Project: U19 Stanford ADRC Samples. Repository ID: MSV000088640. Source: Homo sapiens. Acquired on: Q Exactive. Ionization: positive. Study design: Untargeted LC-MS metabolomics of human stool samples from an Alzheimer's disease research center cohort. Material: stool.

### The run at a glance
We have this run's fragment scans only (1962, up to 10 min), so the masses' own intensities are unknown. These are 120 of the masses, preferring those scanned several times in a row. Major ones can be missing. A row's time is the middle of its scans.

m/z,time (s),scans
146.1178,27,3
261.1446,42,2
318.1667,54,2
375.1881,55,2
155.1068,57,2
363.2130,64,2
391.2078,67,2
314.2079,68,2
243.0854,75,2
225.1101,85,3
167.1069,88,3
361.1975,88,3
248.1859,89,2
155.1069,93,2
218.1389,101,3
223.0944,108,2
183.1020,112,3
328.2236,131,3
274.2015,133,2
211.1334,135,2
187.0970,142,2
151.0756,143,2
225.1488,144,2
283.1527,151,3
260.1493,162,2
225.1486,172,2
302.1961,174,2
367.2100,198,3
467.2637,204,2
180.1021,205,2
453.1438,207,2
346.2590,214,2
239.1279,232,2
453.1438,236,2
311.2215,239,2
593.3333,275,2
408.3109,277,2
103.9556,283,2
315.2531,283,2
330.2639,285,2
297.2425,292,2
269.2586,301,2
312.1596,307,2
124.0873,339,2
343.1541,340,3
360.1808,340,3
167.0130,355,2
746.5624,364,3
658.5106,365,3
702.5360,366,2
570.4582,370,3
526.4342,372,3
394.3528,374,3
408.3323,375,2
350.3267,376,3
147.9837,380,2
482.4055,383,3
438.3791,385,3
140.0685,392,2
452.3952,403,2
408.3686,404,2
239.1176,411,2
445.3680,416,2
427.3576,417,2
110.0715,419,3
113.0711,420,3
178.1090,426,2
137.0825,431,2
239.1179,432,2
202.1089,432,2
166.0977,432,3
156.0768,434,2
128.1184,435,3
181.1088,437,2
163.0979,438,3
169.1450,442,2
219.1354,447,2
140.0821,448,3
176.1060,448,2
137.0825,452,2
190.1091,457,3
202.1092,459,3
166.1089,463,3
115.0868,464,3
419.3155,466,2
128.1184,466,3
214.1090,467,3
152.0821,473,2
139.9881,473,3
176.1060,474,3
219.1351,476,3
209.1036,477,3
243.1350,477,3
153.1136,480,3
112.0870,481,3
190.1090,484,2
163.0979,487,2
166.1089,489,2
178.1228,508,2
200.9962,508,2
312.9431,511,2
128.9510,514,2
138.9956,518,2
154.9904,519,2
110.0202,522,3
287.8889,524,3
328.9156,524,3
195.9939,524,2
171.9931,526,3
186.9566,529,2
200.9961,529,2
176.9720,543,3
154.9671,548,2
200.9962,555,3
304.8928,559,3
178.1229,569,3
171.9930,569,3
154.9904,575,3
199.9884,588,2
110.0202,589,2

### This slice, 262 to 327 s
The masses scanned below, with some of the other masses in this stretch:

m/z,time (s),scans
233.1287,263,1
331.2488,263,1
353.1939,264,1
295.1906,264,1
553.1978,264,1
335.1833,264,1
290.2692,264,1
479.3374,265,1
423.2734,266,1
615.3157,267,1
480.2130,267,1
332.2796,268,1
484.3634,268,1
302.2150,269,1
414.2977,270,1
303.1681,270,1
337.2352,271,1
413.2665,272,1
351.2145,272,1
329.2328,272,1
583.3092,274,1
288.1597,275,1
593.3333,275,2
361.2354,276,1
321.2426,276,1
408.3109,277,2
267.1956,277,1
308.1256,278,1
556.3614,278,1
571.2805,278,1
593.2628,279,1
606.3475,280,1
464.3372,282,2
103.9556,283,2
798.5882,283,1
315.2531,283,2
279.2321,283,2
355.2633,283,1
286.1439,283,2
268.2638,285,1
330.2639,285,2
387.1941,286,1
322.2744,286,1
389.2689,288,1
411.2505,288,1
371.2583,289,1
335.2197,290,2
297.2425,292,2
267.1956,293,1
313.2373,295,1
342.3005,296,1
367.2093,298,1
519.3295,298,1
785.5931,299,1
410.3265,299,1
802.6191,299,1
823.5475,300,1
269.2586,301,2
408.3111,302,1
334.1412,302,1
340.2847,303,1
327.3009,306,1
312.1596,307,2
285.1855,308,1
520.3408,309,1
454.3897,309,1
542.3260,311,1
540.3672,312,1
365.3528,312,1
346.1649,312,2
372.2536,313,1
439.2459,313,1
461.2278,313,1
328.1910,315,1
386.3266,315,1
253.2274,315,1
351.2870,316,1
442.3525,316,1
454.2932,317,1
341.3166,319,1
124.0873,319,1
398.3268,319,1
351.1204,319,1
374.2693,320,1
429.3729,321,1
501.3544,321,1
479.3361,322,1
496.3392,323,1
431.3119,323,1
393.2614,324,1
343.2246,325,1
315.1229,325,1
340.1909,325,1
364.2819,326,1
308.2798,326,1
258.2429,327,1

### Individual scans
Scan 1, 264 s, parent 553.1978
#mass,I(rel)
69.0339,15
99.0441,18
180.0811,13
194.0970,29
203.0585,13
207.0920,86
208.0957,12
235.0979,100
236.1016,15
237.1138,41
Fragments with one fitting formula: 99.0441 C5H7O2+, 69.0339 C4H5O+. No confident formula. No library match.

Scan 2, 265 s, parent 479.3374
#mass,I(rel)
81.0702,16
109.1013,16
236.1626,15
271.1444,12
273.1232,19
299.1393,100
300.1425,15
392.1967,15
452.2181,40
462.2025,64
Tentative composition C28H47O6+. Much of the strong signal is not assigned to this ion.

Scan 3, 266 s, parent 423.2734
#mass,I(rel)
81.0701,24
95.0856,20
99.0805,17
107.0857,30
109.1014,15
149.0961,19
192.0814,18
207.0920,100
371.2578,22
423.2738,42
Fragments with one fitting formula: 149.0961 C10H13O+, 109.1014 C8H13+, 107.0857 C8H11+, 99.0805 C6H11O+, 95.0856 C7H11+, 81.0701 C6H9+. No confident formula. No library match.

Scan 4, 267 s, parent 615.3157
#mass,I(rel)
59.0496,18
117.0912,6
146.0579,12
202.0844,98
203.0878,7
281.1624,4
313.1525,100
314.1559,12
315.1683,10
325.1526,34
Tentatively Urobilinogen, CCC1=C(C)C(Cc2[nH]c(Cc3[nH]c(CC4NC(=O)C(C)=C4CC)c(C)c3CCC(=O)O)c(CCC(=O)O)c2C)NC1=O (C33H44N4O6, [M+Na]+). Class: Tetrapyrroles and derivatives.
Fragment ions: m/z 325.1526 C17H22N2NaO3+; m/z 315.1683 C16H24N2NaO3+; m/z 313.1525 C16H22N2NaO3+; m/z 281.1624 C16H22N2NaO+; m/z 202.0844 C10H13NNaO2+; m/z 146.0579 C7H9NNaO+; m/z 117.0912 C6H13O2+; m/z 59.0496 C3H7O+
Chance of each structure for C33H44N4O6 [M+Na]+: Urobilinogen, CCC1=C(C)C(Cc2[nH]c(Cc3[nH]c(CC4NC(=O)C(C)=C4CC)c(C)c3CCC(=O)O)c(CCC(=O)O)c2C)NC1=O, p=0.55; CCC1=C(C)C(Cc2[nH]c(Cc3[nH]c(CC4NC(=O)C(CC)=C4C)c(C)c3CCC(=O)O)c(CCC(=O)O)c2C)NC1=O, p=0.16; not listed, p=0.29

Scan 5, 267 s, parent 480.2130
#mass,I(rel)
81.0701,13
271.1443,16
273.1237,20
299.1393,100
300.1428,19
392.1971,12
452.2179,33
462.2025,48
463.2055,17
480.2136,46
Tentative composition C26H30N3O6+.
Fragment ions: m/z 480.2136 C26H30N3O6+ (precursor); m/z 462.2025 C26H28N3O5+; m/z 452.2179 C25H30N3O5+; m/z 392.1971 C23H26N3O3+; m/z 299.1393 C17H19N2O3+; m/z 273.1237 C15H17N2O3+; m/z 271.1443 C16H19N2O2+; m/z 81.0701 C6H9+
Chance of each structure for C26H29N3O6 [M+H]+: C=CC1=C(C)C(=Cc2[nH]c(Cc3[nH]c(C=O)c(C)c3CCC(=O)O)c(CCC(=O)O)c2C)NC1=O, p=0.05; C=CC1=C(C)C(=O)NC1=Cc1[nH]c(Cc2[nH]c(C=O)c(C)c2CCC(=O)O)c(CCC(=O)O)c1C, p=0.05; not listed, p=0.90

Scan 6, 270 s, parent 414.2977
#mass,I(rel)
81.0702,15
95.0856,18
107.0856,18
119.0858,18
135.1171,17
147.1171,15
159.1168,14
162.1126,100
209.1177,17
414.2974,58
Tentatively CC(CCC(N)=O)C1CCC2C3CCC4CC(O)CCC4(C)C3CC(O)C12C or a related isomer (C24H41NO3, [M+Na]+). Class: Steroids and steroid derivatives. Another ion of the same compound would help confirm this.
Fragment ions: m/z 414.2974 C24H41NNaO3+ (precursor); m/z 209.1177 C12H17O3+; m/z 162.1126 C7H16NO3+; m/z 159.1168 C12H15+; m/z 147.1171 C11H15+; m/z 135.1171 C10H15+; m/z 119.0858 C9H11+; m/z 107.0856 C8H11+; m/z 95.0856 C7H11+; m/z 81.0702 C6H9+

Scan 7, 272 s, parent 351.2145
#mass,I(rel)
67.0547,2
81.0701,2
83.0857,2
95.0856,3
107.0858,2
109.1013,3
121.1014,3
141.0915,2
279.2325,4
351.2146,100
C18H32NaO5+; most likely C18H32O5 as [M+Na]+. No structure assigned.
Fragment ions: m/z 351.2146 C18H32NaO5+ (precursor); m/z 141.0915 C8H13O2+; m/z 121.1014 C9H13+; m/z 109.1013 C8H13+; m/z 107.0858 C8H11+; m/z 95.0856 C7H11+; m/z 83.0857 C6H11+; m/z 81.0701 C6H9+; m/z 67.0547 C5H7+

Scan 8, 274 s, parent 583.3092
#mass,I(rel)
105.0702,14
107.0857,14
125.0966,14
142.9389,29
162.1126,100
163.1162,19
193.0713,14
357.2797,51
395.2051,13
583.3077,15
Fragments with one fitting formula: 162.1126 C7H16NO3+, 125.0966 C8H13O+, 107.0857 C8H11+, 105.0702 C8H9+. No confident formula. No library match.

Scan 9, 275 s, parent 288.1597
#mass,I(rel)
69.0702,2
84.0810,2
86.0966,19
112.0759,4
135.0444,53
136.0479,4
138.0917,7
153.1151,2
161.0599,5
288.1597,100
[M+H]+, C17H21NO3, O=C(C=CCCc1ccc2c(c1)OCO2)N1CCCCC1, Piperanine [level 2].
Fragment ions: m/z 288.1597 C17H22NO3+ (precursor); m/z 161.0599 C10H9O2+; m/z 138.0917 C8H12NO+; m/z 135.0444 C8H7O2+ methylenedioxybenzyl or methoxybenzoyl; m/z 112.0759 C6H10NO+; m/z 86.0966 C5H12N+; m/z 84.0810 C5H10N+ tetrahydropyridinium (piperidine type); m/z 69.0702 C5H9+

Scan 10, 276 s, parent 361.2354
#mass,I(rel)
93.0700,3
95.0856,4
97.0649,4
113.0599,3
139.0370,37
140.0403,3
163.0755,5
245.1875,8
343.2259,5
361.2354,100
C20H34NaO4+; most likely C20H34O4 as [M+Na]+. No structure assigned.
Fragment ions: m/z 361.2354 C20H34NaO4+ (precursor); m/z 343.2259 C20H32NaO3+; m/z 245.1875 C15H26NaO+; m/z 163.0755 C10H11O2+; m/z 139.0370 C5H8NaO3+; m/z 113.0599 C6H9O2+; m/z 97.0649 C6H9O+; m/z 95.0856 C7H11+; m/z 93.0700 C7H9+

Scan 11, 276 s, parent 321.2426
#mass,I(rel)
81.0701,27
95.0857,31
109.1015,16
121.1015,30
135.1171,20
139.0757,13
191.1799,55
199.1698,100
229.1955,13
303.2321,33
C20H33O3+; most likely C20H32O3 as [M+H]+. No structure assigned.
Fragment ions: m/z 303.2321 C20H31O2+; m/z 229.1955 C17H25+; m/z 199.1698 C12H23O2+; m/z 191.1799 C14H23+; m/z 139.0757 C8H11O2+; m/z 135.1171 C10H15+; m/z 121.1015 C9H13+; m/z 109.1015 C8H13+; m/z 95.0857 C7H11+; m/z 81.0701 C6H9+

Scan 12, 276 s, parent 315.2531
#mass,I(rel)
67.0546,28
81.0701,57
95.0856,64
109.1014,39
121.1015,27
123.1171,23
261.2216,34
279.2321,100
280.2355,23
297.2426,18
C18H35O4+; most likely C18H34O4 as [M+H]+. No structure assigned.
Fragment ions: m/z 297.2426 C18H33O3+; m/z 279.2321 C18H31O2+; m/z 261.2216 C18H29O+; m/z 123.1171 C9H15+; m/z 121.1015 C9H13+; m/z 109.1014 C8H13+; m/z 95.0856 C7H11+; m/z 81.0701 C6H9+; m/z 67.0546 C5H7+
Chance of each structure for C18H34O4 [M+H]+: 18-hydroxy-(9,10)-epoxy-octadecanoate, O=C(O)CCCCCCCC1OC1CCCCCCCCO, p=0.10; not listed, p=0.90

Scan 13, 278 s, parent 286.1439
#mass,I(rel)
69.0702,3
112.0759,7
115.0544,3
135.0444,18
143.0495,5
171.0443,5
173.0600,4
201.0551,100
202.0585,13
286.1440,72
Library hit: Piperine; C17H19NO3; [M+H]+; C1CCCCN1C(=O)C=CC=Cc1ccc2c(c1)OCO2. Class: Alkaloids and derivatives.
Fragment ions: m/z 286.1440 C17H20NO3+ (precursor); m/z 201.0551 C12H9O3+; m/z 173.0600 C11H9O2+; m/z 171.0443 C11H7O2+; m/z 143.0495 C10H7O+; m/z 135.0444 C8H7O2+; m/z 115.0544 C9H7+; m/z 112.0759 C6H10NO+; m/z 69.0702 C5H9+

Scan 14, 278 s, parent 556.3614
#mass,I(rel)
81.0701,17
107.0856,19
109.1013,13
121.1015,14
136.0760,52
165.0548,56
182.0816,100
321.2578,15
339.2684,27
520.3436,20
[M+H]+ of C33H49NO6: Tyr-DCA, CC(CCC(=O)NC(Cc1ccc(O)cc1)C(=O)O)C1CCC2C3CCC4CC(O)CCC4(C)C3CC(O)C12C, or an isomer much like it. Class: Steroids and steroid derivatives.
Fragment ions: m/z 520.3436 C33H46NO4+; m/z 339.2684 C24H35O+; m/z 321.2578 C24H33+; m/z 182.0816 C9H12NO3+; m/z 165.0548 C9H9O3+; m/z 136.0760 C8H10NO+; m/z 121.1015 C9H13+; m/z 109.1013 C8H13+; m/z 107.0856 C8H11+; m/z 81.0701 C6H9+
Chance of each structure for C33H49NO6 [M+H]+: Tyr-DCA, CC(CCC(=O)NC(Cc1ccc(O)cc1)C(=O)O)C1CCC2C3CCC4CC(O)CCC4(C)C3CC(O)C12C, p=0.43; Tyr-CDCA, CC(CCC(=O)NC(Cc1ccc(O)cc1)C(=O)O)C1CCC2C3C(O)CC4CC(O)CCC4(C)C3CCC12C, p=0.08; not listed, p=0.49

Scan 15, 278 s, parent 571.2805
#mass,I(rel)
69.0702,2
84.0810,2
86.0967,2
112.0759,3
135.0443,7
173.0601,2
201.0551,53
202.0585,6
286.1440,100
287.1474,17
Comes out with scan 13, and together they fit one molecule, C17H19NO3, as [M+H]+ there and [2M+H]+ here. The ion is then C34H39N2O6+.
Fragment ions: m/z 286.1440 C17H20NO3+; m/z 201.0551 C12H9O3+; m/z 135.0443 C8H7O2+

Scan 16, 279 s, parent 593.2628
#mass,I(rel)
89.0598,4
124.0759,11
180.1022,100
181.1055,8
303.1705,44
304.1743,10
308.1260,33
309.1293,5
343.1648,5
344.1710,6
Comes out with scan 13, and the two masses fit one molecule, C17H19NO3, as [M+H]+ there and [2M+Na]+ here. The ion is then C34H38N2NaO6+.
Fragment ions: m/z 343.1648 C19H23N2O4+; m/z 308.1260 C17H19NNaO3+; m/z 303.1705 C17H23N2O3+; m/z 180.1022 C10H14NO2+; m/z 124.0759 C7H10NO+
Chance of each structure for C17H19NO3 [2M+Na]+: hydromorphone, CN1CCC23c4c5ccc(O)c4OC2C(=O)CCC3C1C5, p=0.19; Norcodeine, COc1ccc2c3c1OC1C(O)C=CC4C(C2)NCCC341, p=0.15; OC1CC=C2CCCN3Cc4cc5c(cc4C1C23)OCO5, p=0.06; Galanthaminone, COc1ccc2c3c1OC1CC(=O)C=CC31CCN(C)C2, p=0.04; not listed, p=0.56

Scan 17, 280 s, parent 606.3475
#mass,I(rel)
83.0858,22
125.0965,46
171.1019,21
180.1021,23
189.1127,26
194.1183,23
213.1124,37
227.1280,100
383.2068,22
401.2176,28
Composition C29H52NO12+; not identified further. Class: Glycerolipids.
Fragment ions: m/z 401.2176 C20H33O8+; m/z 383.2068 C20H31O7+; m/z 227.1280 C12H19O4+; m/z 213.1124 C11H17O4+; m/z 194.1183 C11H16NO2+; m/z 189.1127 C9H17O4+; m/z 180.1021 C10H14NO2+; m/z 171.1019 C9H15O3+; m/z 125.0965 C8H13O+; m/z 83.0858 C6H11+

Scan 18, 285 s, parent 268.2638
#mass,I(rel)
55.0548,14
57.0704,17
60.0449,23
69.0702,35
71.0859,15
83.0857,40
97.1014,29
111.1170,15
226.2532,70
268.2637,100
Composition C17H34NO+; not identified further.
Fragment ions: m/z 268.2637 C17H34NO+ (precursor); m/z 226.2532 C15H32N+; m/z 111.1170 C8H15+; m/z 97.1014 C7H13+; m/z 83.0857 C6H11+; m/z 71.0859 C5H11+; m/z 69.0702 C5H9+; m/z 60.0449 C2H6NO+; m/z 57.0704 C4H9+; m/z 55.0548 C4H7+

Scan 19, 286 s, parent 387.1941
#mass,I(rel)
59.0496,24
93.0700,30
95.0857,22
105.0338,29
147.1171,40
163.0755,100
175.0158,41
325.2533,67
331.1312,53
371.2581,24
Precursor loses C4H8 to 331.1312. Fragments with one fitting formula: 147.1171 C11H15+, 95.0857 C7H11+, 93.0700 C7H9+, 59.0496 C3H7O+. No confident formula. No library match.

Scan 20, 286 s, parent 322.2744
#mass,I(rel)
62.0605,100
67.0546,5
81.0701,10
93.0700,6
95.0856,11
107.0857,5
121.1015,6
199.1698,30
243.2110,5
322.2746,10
C20H36NO2+; most likely C20H35NO2 as [M+H]+. No structure assigned. Class: Organonitrogen compounds.
Fragment ions: m/z 322.2746 C20H36NO2+ (precursor); m/z 243.2110 C18H27+; m/z 199.1698 C12H23O2+; m/z 121.1015 C9H13+; m/z 107.0857 C8H11+; m/z 95.0856 C7H11+; m/z 93.0700 C7H9+; m/z 81.0701 C6H9+; m/z 67.0546 C5H7+; m/z 62.0605 C2H8NO+

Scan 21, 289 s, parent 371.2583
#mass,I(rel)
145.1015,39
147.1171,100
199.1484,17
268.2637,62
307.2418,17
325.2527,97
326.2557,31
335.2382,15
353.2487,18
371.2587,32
Composition C24H35O3+; not identified further.
Fragment ions: m/z 371.2587 C24H35O3+ (precursor); m/z 353.2487 C24H33O2+; m/z 335.2382 C24H31O+; m/z 325.2527 C23H33O+; m/z 307.2418 C23H31+; m/z 199.1484 C15H19+; m/z 147.1171 C11H15+; m/z 145.1015 C11H13+
Chance of each structure for C24H36O4 [M+H-H2O]+: 3,12-Diketocholanic acid, CC(CCC(=O)O)C1CCC2C3CCC4CC(=O)CCC4(C)C3CC(=O)C12C, p=0.42; not listed, p=0.58

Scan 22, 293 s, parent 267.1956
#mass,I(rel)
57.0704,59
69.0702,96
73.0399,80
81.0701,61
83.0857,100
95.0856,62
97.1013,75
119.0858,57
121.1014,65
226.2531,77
Composition C16H27O3+; not identified further.
Fragment ions: m/z 121.1014 C9H13+; m/z 119.0858 C9H11+; m/z 97.1013 C7H13+; m/z 95.0856 C7H11+; m/z 83.0857 C6H11+; m/z 81.0701 C6H9+; m/z 69.0702 C5H9+; m/z 57.0704 C4H9+

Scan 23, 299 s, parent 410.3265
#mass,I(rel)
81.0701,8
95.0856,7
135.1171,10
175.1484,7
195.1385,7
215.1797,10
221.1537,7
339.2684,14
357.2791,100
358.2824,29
Neutral formula C24H40O4 ([M+NH4]+); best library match Deoxycholic acid, SMILES CC(CCC(=O)O)C1CCC2C3CCC4CC(O)CCC4(C)C3CC(O)C12C. Ambiguous: ChenoDeoxyCholic acid (CC(CCC(=O)O)C1CCC2C3C(O)CC4CC(O)CCC4(C)C3CCC12C) fits too. Belongs to Steroids and steroid derivatives.
Fragment ions: m/z 357.2791 C24H37O2+; m/z 339.2684 C24H35O+; m/z 221.1537 C14H21O2+; m/z 215.1797 C16H23+; m/z 195.1385 C12H19O2+; m/z 175.1484 C13H19+; m/z 135.1171 C10H15+; m/z 95.0856 C7H11+; m/z 81.0701 C6H9+

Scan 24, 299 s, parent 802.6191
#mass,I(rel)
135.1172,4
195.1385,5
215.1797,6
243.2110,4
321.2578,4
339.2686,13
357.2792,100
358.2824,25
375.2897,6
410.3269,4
Elutes with scan 23, and the two masses fit one molecule, C24H40O4, as [M+NH4]+ there and [2M+NH4]+ here. The ion is then C48H84NO8+.
Fragment ions: m/z 410.3269 C24H44NO4+; m/z 375.2897 C24H39O3+; m/z 357.2792 C24H37O2+; m/z 339.2686 C24H35O+; m/z 321.2578 C24H33+; m/z 243.2110 C18H27+; m/z 215.1797 C16H23+; m/z 195.1385 C12H19O2+; m/z 135.1172 C10H15+

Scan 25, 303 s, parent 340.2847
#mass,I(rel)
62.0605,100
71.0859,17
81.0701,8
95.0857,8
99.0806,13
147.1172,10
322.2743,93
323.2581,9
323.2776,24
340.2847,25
C20H38NO3+; most likely C20H37NO3 as [M+H]+. No structure assigned. Class: Organonitrogen compounds.
Fragment ions: m/z 340.2847 C20H38NO3+ (precursor); m/z 323.2581 C20H35O3+; m/z 322.2743 C20H36NO2+; m/z 147.1172 C11H15+; m/z 99.0806 C6H11O+; m/z 95.0857 C7H11+; m/z 81.0701 C6H9+; m/z 71.0859 C5H11+; m/z 62.0605 C2H8NO+

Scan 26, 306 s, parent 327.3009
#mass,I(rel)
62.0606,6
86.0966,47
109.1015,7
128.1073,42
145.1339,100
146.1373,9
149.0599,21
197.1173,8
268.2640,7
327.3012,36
C19H39N2O2+; most likely C19H38N2O2 as [M+H]+. No structure assigned. Class: Carboximidic acids and derivatives.
Fragment ions: m/z 327.3012 C19H39N2O2+ (precursor); m/z 268.2640 C17H34NO+; m/z 145.1339 C7H17N2O+; m/z 128.1073 C7H14NO+; m/z 109.1015 C8H13+; m/z 86.0966 C5H12N+; m/z 62.0606 C2H8NO+
Chance of each structure for C19H38N2O2 [M+H]+: CCCCCCCCCCCC(=O)NCCCCCNC(C)=O (in silico), p=0.20; not listed, p=0.80

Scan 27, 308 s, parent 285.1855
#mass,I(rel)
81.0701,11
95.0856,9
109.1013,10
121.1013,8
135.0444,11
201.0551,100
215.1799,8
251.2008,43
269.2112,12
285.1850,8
Composition C19H25O2+; not identified further. This scan alone may not settle the call. Much of the strong signal is not assigned to this ion.

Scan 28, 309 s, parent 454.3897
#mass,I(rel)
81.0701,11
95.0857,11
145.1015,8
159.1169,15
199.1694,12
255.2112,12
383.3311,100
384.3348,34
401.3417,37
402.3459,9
[M+NH4]+ of C27H48O4: 5beta-cholestane-3alpha,7alpha,12alpha,26-tetrol, CC(CO)CCCC(C)C1CCC2C3C(O)CC4CC(O)CCC4(C)C3CC(O)C12C, or an isomer much like it.
Fragment ions: m/z 401.3417 C27H45O2+; m/z 383.3311 C27H43O+; m/z 199.1694 C12H23O2+; m/z 159.1169 C12H15+; m/z 145.1015 C11H13+; m/z 95.0857 C7H11+; m/z 81.0701 C6H9+
Chance of each structure for C27H48O4 [M+NH4]+: 5beta-cholestane-3alpha,7alpha,12alpha,26-tetrol, CC(CO)CCCC(C)C1CCC2C3C(O)CC4CC(O)CCC4(C)C3CC(O)C12C, p=0.41; 5beta-Cholestane-3alpha,7alpha,12alpha,23-tetrol, CC(C)CC(O)CC(C)C1CCC2C3C(O)CC4CC(O)CCC4(C)C3CC(O)C12C, p=0.05; Cholestane-3,7,12,25-tetrol, CC(CCCC(C)(C)O)C1CCC2C3C(O)CC4CC(O)CCC4(C)C3CC(O)C12C, p=0.04; 5alpha-Cholestane-3alpha,7alpha,16alpha,26-tetrol, CC(CO)CCCC(C)C1C(O)CC2C3C(O)CC4CC(O)CCC4(C)C3CCC21C, p=0.04; 5beta-cholestane-3alpha,7alpha,12alpha,24-tetrol, CC(C)C(O)CCC(C)C1CCC2C3C(O)CC4CC(O)CCC4(C)C3CC(O)C12C, p=0.03; not listed, p=0.43

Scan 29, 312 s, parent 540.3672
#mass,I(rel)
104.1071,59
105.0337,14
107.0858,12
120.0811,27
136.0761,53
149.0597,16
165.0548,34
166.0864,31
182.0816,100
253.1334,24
Tentatively tyrosinolithocholic acid, CC(CCC(=O)NC(Cc1ccc(O)cc1)C(=O)O)C1CCC2C3CCC4CC(O)CCC4(C)C3CCC12C or a related isomer (C33H49NO5, [M+H]+). Class: Steroids and steroid derivatives.
Fragment ions: m/z 182.0816 C9H12NO3+; m/z 166.0864 C9H12NO2+; m/z 165.0548 C9H9O3+; m/z 149.0597 C9H9O2+; m/z 136.0761 C8H10NO+; m/z 120.0811 C8H10N+; m/z 107.0858 C8H11+; m/z 105.0337 C7H5O+; m/z 104.1071 C5H14NO+
Chance of each structure for C33H49NO5 [M+H]+: tyrosinolithocholic acid, CC(CCC(=O)NC(Cc1ccc(O)cc1)C(=O)O)C1CCC2C3CCC4CC(O)CCC4(C)C3CCC12C, p=0.32; CC(CCC(=O)NC(Cc1ccc(O)cc1)C(=O)O)C1CCC2C3C(O)CC4CCCCC4(C)C3CCC12C (in silico), p=0.04; not listed, p=0.64

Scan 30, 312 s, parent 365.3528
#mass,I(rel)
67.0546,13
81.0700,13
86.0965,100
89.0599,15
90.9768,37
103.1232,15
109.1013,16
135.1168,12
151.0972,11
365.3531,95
C23H45N2O+; most likely C23H44N2O as [M+H]+. No structure assigned.
Fragment ions: m/z 365.3531 C23H45N2O+ (precursor); m/z 135.1168 C10H15+; m/z 109.1013 C8H13+; m/z 103.1232 C5H15N2+; m/z 86.0965 C5H12N+; m/z 81.0700 C6H9+; m/z 67.0546 C5H7+

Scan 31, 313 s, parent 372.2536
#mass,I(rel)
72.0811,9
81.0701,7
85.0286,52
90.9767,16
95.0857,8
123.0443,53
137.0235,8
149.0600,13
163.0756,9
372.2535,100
C23H34NO3+; most likely C23H33NO3 as [M+H]+. No structure assigned.
Fragment ions: m/z 372.2535 C23H34NO3+ (precursor); m/z 163.0756 C10H11O2+; m/z 149.0600 C9H9O2+; m/z 137.0235 C7H5O3+; m/z 123.0443 C7H7O2+; m/z 95.0857 C7H11+; m/z 85.0286 C4H5O2+; m/z 81.0701 C6H9+; m/z 72.0811 C4H10N+
Chance of each structure for C23H33NO3 [M+H]+: CC(C)CNC(=O)C=CC=CCCCCCCC=Cc1ccc(O)c(O)c1 (in silico), p=0.21; not listed, p=0.79

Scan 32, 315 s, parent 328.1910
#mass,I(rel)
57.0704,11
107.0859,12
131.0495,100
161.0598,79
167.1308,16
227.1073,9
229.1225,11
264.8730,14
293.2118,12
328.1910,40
Composition C20H26NO3+; not identified further. Class: Benzodioxoles.
Fragment ions: m/z 328.1910 C20H26NO3+ (precursor); m/z 229.1225 C15H17O2+; m/z 227.1073 C15H15O2+; m/z 161.0598 C10H9O2+; m/z 131.0495 C9H7O+; m/z 107.0859 C8H11+; m/z 57.0704 C4H9+

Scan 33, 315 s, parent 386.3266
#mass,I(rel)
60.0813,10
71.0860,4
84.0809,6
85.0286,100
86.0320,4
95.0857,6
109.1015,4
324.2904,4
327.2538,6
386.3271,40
CAR 15:0, C22H43NO4, [M+H]+; acylcarnitine by its class-specific fragments. The spectrum gives chain length, not branching or attachment site.
Fragment ions: m/z 386.3271 C22H44NO4+ (precursor); m/z 327.2538 C19H35O4+; m/z 324.2904 C20H38NO2+; m/z 95.0857 C7H11+; m/z 85.0286 C4H5O2+; m/z 84.0809 C5H10N+; m/z 71.0860 C5H11+; m/z 60.0813 C3H10N+

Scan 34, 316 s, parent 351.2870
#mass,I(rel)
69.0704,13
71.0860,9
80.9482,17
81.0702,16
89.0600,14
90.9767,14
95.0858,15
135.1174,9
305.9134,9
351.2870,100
Tentative composition C20H40NaO3+. Another ion of the same compound would help confirm this.
Fragment ions: m/z 351.2870 C20H40NaO3+ (precursor); m/z 135.1174 C10H15+; m/z 95.0858 C7H11+; m/z 81.0702 C6H9+; m/z 71.0860 C5H11+; m/z 69.0704 C5H9+

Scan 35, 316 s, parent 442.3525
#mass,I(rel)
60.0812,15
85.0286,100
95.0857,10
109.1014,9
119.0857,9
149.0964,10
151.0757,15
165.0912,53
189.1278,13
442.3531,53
Lipid: CAR 18:1;O (C25H47NO5, [M+H]+).
Fragment ions: m/z 442.3531 C25H48NO5+ (precursor); m/z 189.1278 C13H17O+; m/z 165.0912 C10H13O2+; m/z 151.0757 C9H11O2+; m/z 149.0964 C10H13O+; m/z 119.0857 C9H11+; m/z 109.1014 C8H13+; m/z 95.0857 C7H11+; m/z 85.0286 C4H5O2+; m/z 60.0812 C3H10N+

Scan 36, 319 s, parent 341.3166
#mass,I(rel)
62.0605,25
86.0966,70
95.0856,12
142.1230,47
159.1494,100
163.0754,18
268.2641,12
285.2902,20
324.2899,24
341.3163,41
C20H41N2O2+; most likely C20H40N2O2 as [M+H]+. No structure assigned. Class: Carboximidic acids and derivatives.
Fragment ions: m/z 341.3163 C20H41N2O2+ (precursor); m/z 324.2899 C20H38NO2+; m/z 285.2902 C17H37N2O+; m/z 268.2641 C17H34NO+; m/z 159.1494 C8H19N2O+; m/z 142.1230 C8H16NO+; m/z 95.0856 C7H11+; m/z 86.0966 C5H12N+; m/z 62.0605 C2H8NO+
Chance of each structure for C20H40N2O2 [M+H]+: CCCCCCCCCCCC(=O)NCCCCCNC(=O)CC (in silico), p=0.13; not listed, p=0.87

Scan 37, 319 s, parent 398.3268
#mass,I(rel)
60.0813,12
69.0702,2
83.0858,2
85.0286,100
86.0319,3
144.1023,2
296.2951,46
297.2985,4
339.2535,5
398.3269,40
CAR 16:1, C23H43NO4, [M+H]+; acylcarnitine by its class-specific fragments. The chain is known only by its carbons and double bonds.
Fragment ions: m/z 398.3269 C23H44NO4+ (precursor); m/z 339.2535 C20H35O4+; m/z 296.2951 C19H38NO+; m/z 85.0286 C4H5O2+; m/z 60.0813 C3H10N+

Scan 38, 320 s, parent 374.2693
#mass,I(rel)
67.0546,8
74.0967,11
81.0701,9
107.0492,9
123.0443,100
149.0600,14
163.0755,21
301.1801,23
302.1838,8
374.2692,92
C23H36NO3+; most likely C23H35NO3 as [M+H]+. No structure assigned. Class: Phenols.
Fragment ions: m/z 374.2692 C23H36NO3+ (precursor); m/z 301.1801 C19H25O3+; m/z 163.0755 C10H11O2+; m/z 149.0600 C9H9O2+; m/z 123.0443 C7H7O2+; m/z 107.0492 C7H7O+; m/z 81.0701 C6H9+; m/z 74.0967 C4H12N+; m/z 67.0546 C5H7+
Chance of each structure for C23H35NO3 [M+H]+: CC(C)CNC(=O)C=CC=CCCCCCCCCc1ccc(O)c(O)c1 (in silico), p=0.20; not listed, p=0.80

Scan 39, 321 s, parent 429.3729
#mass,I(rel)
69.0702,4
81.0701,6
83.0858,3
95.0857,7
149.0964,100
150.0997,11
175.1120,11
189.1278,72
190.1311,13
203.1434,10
Composition C29H49O2+; not identified further. Class: Prenol lipids.
Fragment ions: m/z 203.1434 C14H19O+; m/z 189.1278 C13H17O+; m/z 175.1120 C12H15O+; m/z 149.0964 C10H13O+; m/z 95.0857 C7H11+; m/z 81.0701 C6H9+; m/z 69.0702 C5H9+
Chance of each structure for C29H48O2 [M+H]+: CC(C)=CCCC(C)CCCC(C)CCCC1(C)CCc2c(C)c(O)c(C)c(C)c2O1, p=0.09; Cc1cc(C)c2c(c1C)OC(C)(CCCC(C)CCCC(C)CCCC1(C)CO1)CC2 (in silico), p=0.06; Cc1cc(C)c2c(c1C)OC(C)(CCCC(C)CCCC(C)CCCC(C)C=O)CC2 (in silico), p=0.04; not listed, p=0.81

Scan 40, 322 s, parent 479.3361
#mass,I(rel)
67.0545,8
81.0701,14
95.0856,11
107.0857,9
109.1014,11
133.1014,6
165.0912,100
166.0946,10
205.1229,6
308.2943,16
C28H47O6+; most likely C28H46O6 as [M+H]+. No structure assigned.
Fragment ions: m/z 205.1229 C13H17O2+; m/z 165.0912 C10H13O2+; m/z 133.1014 C10H13+; m/z 109.1014 C8H13+; m/z 107.0857 C8H11+; m/z 95.0856 C7H11+; m/z 81.0701 C6H9+; m/z 67.0545 C5H7+

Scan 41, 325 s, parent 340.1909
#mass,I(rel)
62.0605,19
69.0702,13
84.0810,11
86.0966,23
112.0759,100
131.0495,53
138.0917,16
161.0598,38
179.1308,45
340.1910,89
Composition C21H26NO3+; not identified further. Class: Benzodioxoles.
Fragment ions: m/z 340.1910 C21H26NO3+ (precursor); m/z 179.1308 C11H17NO+•; m/z 161.0598 C10H9O2+; m/z 138.0917 C8H12NO+; m/z 131.0495 C9H7O+; m/z 112.0759 C6H10NO+; m/z 86.0966 C5H12N+; m/z 84.0810 C5H10N+; m/z 69.0702 C5H9+; m/z 62.0605 C2H8NO+

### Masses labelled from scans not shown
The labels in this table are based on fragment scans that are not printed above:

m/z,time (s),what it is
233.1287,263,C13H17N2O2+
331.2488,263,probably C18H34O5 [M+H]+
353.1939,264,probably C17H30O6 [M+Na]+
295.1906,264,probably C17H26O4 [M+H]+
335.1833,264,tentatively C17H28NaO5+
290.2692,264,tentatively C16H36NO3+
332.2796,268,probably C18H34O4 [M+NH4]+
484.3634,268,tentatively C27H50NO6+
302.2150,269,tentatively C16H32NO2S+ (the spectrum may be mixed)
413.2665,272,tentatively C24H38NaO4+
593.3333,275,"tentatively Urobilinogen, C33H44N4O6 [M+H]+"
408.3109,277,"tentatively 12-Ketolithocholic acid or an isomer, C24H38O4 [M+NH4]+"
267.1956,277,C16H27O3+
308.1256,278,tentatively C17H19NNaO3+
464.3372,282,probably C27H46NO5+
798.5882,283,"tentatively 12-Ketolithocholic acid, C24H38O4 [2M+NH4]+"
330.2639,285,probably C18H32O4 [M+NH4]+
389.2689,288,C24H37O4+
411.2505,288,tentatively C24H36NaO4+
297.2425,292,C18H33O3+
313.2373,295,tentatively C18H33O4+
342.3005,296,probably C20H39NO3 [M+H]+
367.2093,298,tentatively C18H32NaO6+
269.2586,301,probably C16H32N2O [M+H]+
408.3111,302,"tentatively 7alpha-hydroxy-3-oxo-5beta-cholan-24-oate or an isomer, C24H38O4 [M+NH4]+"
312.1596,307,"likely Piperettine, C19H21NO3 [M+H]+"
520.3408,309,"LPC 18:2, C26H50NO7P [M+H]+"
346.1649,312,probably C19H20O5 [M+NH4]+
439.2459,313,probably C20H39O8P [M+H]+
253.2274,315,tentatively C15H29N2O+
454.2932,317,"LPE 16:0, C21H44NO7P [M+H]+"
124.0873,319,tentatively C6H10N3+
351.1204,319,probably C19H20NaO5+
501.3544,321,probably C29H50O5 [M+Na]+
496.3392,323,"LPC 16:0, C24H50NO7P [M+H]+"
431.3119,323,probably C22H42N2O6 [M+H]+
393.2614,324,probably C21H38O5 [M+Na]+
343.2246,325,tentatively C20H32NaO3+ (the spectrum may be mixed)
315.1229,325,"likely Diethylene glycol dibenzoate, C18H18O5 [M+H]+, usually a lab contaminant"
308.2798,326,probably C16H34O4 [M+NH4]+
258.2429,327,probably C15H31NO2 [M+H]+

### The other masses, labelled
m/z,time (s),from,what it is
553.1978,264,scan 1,unknown
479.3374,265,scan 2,tentatively C28H47O6+ (the spectrum may be mixed)
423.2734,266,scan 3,unknown
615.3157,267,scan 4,"tentatively Urobilinogen, C33H44N4O6 [M+Na]+"
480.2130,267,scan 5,tentatively C26H30N3O6+
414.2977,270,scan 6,"tentatively CC(CCC(N)=O)C1CCC2C3CCC4CC(O)CCC4(C)C3CC(O)C12C or an isomer, C24H41NO3 [M+Na]+"
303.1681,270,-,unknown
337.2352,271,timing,probably [M+Na]+ of the molecule that gives 332.2796 (C18H34O4)
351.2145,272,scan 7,probably C18H32O5 [M+Na]+
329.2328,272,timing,probably [M+H]+ of the molecule that gives 351.2145 (C18H32O5)
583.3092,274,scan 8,unknown
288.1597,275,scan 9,"putatively Piperanine, C17H21NO3 [M+H]+"
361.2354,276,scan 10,probably C20H34O4 [M+Na]+
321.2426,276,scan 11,probably C20H32O3 [M+H]+
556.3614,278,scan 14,"Tyr-DCA or an isomer, C33H49NO6 [M+H]+"
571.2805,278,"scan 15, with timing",probably [2M+H]+ of the molecule that gives 286.1439 (putatively Piperine)
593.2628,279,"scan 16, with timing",probably [2M+Na]+ of the molecule that gives 286.1439 (putatively Piperine)
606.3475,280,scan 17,C29H52NO12+
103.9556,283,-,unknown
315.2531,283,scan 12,probably C18H34O4 [M+H]+
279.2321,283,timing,probably [M+H-2H2O]+ of the molecule that gives 315.2531 (C18H34O4)
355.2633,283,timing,probably [M+H-2H2O]+ of the molecule that gives 798.5882 (tentatively 12-Ketolithocholic acid)
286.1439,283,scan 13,"putatively Piperine, C17H19NO3 [M+H]+"
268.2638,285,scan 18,C17H34NO+
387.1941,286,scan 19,unknown
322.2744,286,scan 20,probably C20H35NO2 [M+H]+
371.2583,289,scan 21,C24H35O3+
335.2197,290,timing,probably [M+Na]+ of the molecule that gives 330.2639 (C18H32O4)
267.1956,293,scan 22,C16H27O3+
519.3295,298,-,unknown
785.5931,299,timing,probably [2M+H]+ of the molecule that gives 410.3265 (putatively Deoxycholic acid or an isomer)
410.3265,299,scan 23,"putatively Deoxycholic acid or an isomer, C24H40O4 [M+NH4]+"
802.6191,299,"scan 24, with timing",probably [2M+NH4]+ of the molecule that gives 410.3265 (putatively Deoxycholic acid or an isomer)
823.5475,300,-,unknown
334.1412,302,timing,probably [M+Na]+ of the molecule that gives 312.1596 (likely Piperettine)
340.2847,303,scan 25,probably C20H37NO3 [M+H]+
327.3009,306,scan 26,probably C19H38N2O2 [M+H]+
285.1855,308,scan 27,probably C19H25O2+ (the spectrum may be mixed)
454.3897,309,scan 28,"5beta-cholestane-3alpha,7alpha,12alpha,26-tetrol or an isomer, C27H48O4 [M+NH4]+"
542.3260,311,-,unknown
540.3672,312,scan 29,"tentatively tyrosinolithocholic acid or an isomer, C33H49NO5 [M+H]+"
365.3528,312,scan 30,probably C23H44N2O [M+H]+
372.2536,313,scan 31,probably C23H33NO3 [M+H]+
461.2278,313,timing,probably [M+Na]+ of the molecule that gives 439.2459 (C20H39O8P)
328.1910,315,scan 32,C20H26NO3+
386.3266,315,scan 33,"CAR 15:0, C22H43NO4 [M+H]+"
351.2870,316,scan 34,tentatively C20H40NaO3+
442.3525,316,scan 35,"CAR 18:1;O, C25H47NO5 [M+H]+"
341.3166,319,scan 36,probably C20H40N2O2 [M+H]+
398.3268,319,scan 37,"CAR 16:1, C23H43NO4 [M+H]+"
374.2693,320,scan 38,probably C23H35NO3 [M+H]+
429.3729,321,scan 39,C29H49O2+
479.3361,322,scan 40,probably C28H46O6 [M+H]+
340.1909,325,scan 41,C21H26NO3+
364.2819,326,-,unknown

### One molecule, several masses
- At 268 s, 2 masses probably come from one molecule, C18H34O4: 332.2796 [M+NH4]+ and 337.2352 [M+Na]+.
- At 272 s, 2 masses probably come from one molecule, C18H32O5: 351.2145 [M+Na]+ and 329.2328 [M+H]+.
- At 283 s, 2 masses probably come from one molecule, tentatively 12-Ketolithocholic acid (C24H38O4): 798.5882 [2M+NH4]+ and 355.2633 [M+H-2H2O]+.
- At 283 s, 2 masses probably come from one molecule, C18H34O4: 315.2531 [M+H]+ and 279.2321 [M+H-2H2O]+.
- At 283 s, 3 masses probably come from one molecule, putatively Piperine (C17H19NO3): 286.1439 [M+H]+, 571.2805 [2M+H]+ and 593.2628 [2M+Na]+.
- At 285 s, 2 masses probably come from one molecule, C18H32O4: 330.2639 [M+NH4]+ and 335.2197 [M+Na]+.
- At 299 s, 3 masses probably come from one molecule, putatively Deoxycholic acid or an isomer (C24H40O4): 410.3265 [M+NH4]+, 785.5931 [2M+H]+ and 802.6191 [2M+NH4]+.
- At 307 s, 2 masses probably come from one molecule, likely Piperettine (C19H21NO3): 312.1596 [M+H]+ and 334.1412 [M+Na]+.
- At 313 s, 2 masses probably come from one molecule, C20H39O8P: 439.2459 [M+H]+ and 461.2278 [M+Na]+.